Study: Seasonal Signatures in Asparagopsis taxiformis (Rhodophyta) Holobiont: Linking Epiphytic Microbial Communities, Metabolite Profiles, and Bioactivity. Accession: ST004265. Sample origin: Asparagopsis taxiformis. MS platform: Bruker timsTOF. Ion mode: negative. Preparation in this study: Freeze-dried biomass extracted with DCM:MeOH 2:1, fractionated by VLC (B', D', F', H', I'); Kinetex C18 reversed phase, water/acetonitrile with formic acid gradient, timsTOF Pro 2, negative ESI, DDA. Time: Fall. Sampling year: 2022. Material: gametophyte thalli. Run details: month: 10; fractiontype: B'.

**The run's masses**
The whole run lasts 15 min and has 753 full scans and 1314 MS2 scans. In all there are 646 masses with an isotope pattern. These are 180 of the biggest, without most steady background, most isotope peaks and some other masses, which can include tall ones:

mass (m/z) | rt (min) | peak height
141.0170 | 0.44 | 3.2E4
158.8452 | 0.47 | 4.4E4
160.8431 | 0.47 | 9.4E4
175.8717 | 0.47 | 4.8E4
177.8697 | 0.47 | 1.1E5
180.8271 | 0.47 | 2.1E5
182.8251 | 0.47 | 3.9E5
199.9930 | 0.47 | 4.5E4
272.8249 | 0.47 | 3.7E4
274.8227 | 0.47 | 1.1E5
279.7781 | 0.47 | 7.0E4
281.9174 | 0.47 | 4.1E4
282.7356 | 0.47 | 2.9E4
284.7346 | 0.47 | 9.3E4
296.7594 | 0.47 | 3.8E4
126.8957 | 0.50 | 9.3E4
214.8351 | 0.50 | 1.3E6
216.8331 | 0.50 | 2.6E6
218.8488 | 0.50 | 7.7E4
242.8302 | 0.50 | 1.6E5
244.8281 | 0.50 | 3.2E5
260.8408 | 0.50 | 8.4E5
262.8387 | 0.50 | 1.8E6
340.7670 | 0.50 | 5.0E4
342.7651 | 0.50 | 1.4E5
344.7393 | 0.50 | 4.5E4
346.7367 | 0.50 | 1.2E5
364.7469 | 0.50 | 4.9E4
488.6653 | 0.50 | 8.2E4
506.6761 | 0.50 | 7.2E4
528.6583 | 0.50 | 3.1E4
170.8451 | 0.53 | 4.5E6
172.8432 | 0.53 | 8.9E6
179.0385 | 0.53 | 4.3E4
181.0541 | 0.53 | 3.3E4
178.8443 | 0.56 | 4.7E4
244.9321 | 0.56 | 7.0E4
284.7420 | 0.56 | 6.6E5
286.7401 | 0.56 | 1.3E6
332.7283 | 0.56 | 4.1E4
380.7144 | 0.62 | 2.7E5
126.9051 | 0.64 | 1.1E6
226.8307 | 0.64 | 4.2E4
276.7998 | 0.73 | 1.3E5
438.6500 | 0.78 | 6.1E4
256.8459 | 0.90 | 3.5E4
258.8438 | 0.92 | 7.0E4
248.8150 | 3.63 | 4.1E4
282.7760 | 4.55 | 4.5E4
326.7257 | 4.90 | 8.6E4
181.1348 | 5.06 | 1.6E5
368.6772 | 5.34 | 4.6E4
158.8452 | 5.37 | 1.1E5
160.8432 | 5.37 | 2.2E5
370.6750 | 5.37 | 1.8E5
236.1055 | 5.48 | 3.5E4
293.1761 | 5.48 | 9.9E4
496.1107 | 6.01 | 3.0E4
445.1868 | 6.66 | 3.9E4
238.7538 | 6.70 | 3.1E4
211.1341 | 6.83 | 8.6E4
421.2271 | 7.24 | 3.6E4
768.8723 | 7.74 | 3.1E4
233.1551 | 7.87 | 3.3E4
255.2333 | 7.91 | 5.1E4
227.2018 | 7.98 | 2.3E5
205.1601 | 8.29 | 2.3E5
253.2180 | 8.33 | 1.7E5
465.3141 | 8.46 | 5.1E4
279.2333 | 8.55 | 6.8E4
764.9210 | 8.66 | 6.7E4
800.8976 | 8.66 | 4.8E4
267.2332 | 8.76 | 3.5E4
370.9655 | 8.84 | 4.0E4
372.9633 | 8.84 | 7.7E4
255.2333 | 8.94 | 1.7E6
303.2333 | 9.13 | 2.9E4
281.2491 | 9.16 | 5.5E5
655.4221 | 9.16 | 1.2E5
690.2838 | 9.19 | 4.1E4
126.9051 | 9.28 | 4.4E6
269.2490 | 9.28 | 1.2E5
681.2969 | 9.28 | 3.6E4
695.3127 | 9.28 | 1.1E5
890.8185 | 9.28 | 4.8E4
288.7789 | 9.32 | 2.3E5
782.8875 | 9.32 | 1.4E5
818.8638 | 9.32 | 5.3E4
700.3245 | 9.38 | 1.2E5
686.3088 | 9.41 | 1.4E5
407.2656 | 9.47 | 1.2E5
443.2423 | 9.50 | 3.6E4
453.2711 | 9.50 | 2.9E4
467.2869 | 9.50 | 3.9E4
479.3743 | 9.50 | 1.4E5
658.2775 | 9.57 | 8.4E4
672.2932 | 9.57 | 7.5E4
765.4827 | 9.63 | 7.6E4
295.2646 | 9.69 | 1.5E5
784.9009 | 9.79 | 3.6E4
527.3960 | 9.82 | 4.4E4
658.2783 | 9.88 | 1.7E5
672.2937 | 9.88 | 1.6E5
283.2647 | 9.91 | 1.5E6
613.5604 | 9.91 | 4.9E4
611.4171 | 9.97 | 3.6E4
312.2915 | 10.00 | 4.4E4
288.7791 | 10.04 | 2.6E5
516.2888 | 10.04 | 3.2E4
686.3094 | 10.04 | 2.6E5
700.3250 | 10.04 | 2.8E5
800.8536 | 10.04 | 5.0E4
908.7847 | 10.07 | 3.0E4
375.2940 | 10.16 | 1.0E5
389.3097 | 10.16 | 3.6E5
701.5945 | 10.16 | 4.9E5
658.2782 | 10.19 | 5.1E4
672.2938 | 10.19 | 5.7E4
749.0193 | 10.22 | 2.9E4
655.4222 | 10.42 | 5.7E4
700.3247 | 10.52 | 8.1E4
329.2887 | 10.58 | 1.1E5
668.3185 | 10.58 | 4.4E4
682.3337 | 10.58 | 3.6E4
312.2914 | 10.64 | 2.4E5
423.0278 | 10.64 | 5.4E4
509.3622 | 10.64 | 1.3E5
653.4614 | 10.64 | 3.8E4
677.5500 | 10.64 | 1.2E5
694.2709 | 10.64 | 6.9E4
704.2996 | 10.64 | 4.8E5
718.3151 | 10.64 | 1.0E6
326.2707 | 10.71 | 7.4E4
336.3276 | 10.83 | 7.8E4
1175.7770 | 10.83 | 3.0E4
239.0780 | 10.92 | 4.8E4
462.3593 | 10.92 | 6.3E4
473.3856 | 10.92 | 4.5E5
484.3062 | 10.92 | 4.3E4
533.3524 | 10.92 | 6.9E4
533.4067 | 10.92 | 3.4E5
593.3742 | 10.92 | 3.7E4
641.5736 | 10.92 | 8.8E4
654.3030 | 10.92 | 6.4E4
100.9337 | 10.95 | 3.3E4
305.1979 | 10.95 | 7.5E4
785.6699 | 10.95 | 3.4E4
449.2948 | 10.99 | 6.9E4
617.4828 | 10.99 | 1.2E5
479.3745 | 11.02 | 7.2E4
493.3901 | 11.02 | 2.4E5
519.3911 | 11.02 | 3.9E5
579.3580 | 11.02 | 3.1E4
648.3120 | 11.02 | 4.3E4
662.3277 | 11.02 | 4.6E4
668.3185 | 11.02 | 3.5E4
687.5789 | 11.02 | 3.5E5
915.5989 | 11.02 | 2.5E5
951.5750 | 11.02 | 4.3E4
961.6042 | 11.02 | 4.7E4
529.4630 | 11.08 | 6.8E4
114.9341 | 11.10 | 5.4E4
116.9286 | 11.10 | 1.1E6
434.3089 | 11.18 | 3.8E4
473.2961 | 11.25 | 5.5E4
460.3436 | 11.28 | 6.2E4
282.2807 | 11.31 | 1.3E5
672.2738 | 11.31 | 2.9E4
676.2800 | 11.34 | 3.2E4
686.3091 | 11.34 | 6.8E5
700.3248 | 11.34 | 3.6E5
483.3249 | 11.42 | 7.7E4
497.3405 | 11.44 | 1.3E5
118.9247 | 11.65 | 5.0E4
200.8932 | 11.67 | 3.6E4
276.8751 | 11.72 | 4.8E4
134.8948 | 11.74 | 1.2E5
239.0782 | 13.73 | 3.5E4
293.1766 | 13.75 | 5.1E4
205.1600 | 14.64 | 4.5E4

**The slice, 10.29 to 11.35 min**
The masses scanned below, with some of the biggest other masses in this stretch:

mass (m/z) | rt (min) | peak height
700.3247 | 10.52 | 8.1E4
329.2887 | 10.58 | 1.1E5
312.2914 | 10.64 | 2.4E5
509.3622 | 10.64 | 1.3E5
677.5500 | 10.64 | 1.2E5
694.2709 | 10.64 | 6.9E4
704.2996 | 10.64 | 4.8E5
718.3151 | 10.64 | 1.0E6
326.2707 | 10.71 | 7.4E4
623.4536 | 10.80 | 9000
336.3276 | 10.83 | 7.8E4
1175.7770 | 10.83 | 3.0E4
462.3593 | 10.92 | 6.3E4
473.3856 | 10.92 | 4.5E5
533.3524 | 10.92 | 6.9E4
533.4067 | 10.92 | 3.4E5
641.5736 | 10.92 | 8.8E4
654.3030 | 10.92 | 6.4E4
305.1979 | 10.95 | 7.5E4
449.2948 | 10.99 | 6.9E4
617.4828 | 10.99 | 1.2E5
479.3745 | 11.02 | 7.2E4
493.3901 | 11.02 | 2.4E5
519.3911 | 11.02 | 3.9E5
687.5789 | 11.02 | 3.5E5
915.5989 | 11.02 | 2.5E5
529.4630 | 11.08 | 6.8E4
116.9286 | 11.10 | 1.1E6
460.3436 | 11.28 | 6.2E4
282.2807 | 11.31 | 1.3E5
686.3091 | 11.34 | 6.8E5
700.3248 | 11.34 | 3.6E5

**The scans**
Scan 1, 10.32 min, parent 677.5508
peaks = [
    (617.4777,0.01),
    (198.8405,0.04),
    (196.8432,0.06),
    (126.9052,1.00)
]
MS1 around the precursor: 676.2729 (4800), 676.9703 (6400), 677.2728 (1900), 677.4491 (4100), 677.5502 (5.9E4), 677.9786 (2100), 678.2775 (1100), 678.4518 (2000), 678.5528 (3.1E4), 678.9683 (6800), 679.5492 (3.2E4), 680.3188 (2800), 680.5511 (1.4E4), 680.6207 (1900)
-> Reads as inorganic or metal-containing ion. This scan alone may not settle the call.

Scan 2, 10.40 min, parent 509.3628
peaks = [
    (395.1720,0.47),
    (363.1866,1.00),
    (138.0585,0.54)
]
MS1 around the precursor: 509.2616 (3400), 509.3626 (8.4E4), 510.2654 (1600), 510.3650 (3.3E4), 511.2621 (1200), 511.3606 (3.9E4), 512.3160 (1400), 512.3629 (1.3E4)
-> Ion formula probably C27H54ClO6-. This ion alone may not settle the call. Much of the strong signal is not assigned to this ion.

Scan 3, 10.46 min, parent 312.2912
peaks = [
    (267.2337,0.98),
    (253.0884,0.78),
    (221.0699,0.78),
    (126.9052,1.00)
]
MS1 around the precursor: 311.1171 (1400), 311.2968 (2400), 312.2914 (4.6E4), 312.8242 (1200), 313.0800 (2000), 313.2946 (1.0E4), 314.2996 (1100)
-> Ion formula probably C19H38NO2-. Much of the strong signal is not assigned to this ion.

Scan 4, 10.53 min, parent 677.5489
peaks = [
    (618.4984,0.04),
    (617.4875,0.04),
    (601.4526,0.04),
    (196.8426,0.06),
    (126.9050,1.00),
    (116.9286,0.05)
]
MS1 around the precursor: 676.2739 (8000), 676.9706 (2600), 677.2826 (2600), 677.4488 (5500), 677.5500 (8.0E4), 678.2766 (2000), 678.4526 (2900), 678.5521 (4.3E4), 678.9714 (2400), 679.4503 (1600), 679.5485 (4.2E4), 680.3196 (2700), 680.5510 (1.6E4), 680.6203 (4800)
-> Reads as inorganic or metal-containing ion. This scan alone may not settle the call.

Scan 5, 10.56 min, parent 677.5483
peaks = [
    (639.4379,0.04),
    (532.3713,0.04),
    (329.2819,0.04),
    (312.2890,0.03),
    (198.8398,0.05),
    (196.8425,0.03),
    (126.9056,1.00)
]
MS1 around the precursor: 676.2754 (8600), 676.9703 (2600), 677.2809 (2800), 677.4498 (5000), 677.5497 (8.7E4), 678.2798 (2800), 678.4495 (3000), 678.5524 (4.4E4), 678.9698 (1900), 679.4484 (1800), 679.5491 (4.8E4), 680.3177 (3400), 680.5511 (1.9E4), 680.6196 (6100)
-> Reads as inorganic or metal-containing ion. This scan alone may not settle the call.

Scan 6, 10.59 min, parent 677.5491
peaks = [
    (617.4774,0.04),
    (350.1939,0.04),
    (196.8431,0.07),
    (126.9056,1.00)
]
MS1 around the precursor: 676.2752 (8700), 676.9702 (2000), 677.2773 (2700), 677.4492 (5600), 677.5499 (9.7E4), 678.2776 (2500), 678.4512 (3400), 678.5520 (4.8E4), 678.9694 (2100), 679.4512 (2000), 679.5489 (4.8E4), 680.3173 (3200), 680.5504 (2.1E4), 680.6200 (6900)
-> Reads as inorganic or metal-containing ion. This scan alone may not settle the call.

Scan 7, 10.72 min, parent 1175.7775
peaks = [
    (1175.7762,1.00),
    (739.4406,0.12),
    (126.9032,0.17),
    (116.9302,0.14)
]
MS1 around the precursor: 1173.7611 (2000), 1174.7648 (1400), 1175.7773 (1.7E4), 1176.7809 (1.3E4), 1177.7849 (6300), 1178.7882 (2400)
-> Ion formula probably C73H107O12-.

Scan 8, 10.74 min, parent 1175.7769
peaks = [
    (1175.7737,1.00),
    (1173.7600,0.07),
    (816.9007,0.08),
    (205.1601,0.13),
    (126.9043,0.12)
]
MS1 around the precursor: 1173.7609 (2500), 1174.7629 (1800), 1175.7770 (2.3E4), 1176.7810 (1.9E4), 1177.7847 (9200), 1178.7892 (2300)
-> Ion formula probably C66H112O15P-. This scan alone may not settle the call.

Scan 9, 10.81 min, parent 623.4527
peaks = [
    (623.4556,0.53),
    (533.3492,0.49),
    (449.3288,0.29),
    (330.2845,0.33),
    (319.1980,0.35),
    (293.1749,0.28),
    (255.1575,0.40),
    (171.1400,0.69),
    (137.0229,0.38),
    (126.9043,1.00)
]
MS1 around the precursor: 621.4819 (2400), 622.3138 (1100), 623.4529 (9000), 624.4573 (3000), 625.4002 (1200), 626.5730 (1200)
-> Ion formula probably C36H63O8-. This scan alone may not settle the call. Much of the strong signal is not assigned to this ion.

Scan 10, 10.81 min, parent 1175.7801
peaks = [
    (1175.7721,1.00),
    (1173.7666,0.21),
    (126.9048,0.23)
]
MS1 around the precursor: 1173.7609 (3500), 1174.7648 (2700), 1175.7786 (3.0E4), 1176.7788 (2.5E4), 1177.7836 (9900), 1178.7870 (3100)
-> Ion formula probably C66H112O15P-. This scan alone may not settle the call.

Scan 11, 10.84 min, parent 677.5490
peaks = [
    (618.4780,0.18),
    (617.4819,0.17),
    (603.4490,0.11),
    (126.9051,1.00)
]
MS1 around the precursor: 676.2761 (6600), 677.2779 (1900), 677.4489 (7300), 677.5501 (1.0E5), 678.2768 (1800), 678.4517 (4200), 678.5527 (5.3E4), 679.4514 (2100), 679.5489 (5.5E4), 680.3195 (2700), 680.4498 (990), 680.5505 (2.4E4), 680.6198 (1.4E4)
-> Reads as inorganic or metal-containing ion. This scan alone may not settle the call.

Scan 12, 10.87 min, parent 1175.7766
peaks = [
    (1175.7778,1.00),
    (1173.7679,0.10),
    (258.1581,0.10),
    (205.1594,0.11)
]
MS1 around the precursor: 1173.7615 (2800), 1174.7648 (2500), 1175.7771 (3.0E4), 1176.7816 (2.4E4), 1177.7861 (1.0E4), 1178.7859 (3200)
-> Composition C73H107O12-; not identified further. This scan alone may not settle the call.

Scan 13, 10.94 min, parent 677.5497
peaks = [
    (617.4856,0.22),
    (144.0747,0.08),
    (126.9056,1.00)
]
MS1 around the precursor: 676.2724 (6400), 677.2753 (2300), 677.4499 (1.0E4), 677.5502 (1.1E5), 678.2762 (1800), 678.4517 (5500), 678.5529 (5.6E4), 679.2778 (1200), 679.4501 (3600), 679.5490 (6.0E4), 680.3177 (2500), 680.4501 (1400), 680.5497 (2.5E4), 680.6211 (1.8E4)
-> Reads as inorganic or metal-containing ion. This scan alone may not settle the call.

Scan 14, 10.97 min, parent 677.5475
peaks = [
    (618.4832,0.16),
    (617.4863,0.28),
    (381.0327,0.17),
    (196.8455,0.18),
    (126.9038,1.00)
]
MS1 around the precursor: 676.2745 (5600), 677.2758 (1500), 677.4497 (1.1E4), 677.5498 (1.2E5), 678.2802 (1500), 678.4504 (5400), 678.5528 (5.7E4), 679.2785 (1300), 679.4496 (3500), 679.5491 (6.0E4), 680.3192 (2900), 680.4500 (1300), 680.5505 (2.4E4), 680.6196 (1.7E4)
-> Reads as inorganic or metal-containing ion. This scan alone may not settle the call.

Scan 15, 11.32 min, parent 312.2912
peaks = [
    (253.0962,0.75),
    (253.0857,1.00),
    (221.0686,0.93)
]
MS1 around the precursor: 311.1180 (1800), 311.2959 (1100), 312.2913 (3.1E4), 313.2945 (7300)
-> Ion formula probably C19H38NO2-. Much of the strong signal is not assigned to this ion.

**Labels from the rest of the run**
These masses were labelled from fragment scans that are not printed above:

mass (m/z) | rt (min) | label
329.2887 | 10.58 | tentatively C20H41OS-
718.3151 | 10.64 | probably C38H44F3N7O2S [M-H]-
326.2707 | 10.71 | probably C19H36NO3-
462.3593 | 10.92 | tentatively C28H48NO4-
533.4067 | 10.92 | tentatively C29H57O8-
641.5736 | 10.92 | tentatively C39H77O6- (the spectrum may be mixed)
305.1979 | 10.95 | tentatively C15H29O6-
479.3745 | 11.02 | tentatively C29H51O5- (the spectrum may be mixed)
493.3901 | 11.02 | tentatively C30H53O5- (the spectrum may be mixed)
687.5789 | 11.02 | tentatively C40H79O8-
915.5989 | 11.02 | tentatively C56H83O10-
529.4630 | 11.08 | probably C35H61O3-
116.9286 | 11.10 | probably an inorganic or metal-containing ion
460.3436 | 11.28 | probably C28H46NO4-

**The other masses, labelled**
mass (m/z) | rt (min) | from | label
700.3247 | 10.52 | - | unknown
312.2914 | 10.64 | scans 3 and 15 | tentatively C19H38NO2- (the spectrum may be mixed)
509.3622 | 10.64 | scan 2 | tentatively C27H54ClO6- (the spectrum may be mixed)
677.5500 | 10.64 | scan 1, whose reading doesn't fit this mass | unknown
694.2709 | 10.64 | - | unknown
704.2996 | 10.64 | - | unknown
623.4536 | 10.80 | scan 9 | tentatively C36H63O8- (the spectrum may be mixed)
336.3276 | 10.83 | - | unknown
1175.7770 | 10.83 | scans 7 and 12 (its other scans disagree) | tentatively C73H107O12-
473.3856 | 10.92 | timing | probably [M-H]- of the molecule that gives 533.4067 (tentatively C27H54O6)
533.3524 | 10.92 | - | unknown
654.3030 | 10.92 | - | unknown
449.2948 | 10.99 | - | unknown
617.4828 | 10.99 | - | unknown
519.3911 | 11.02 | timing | probably [M+HCOO]- of the molecule that gives 533.4067 (tentatively C27H54O6)
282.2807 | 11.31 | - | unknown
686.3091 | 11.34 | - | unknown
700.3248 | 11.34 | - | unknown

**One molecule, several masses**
- At 10.92 min, 3 masses probably come from one molecule, C27H54O6: 533.4067 [M+CH3COO]-, 473.3856 [M-H]- and 519.3911 [M+HCOO]-.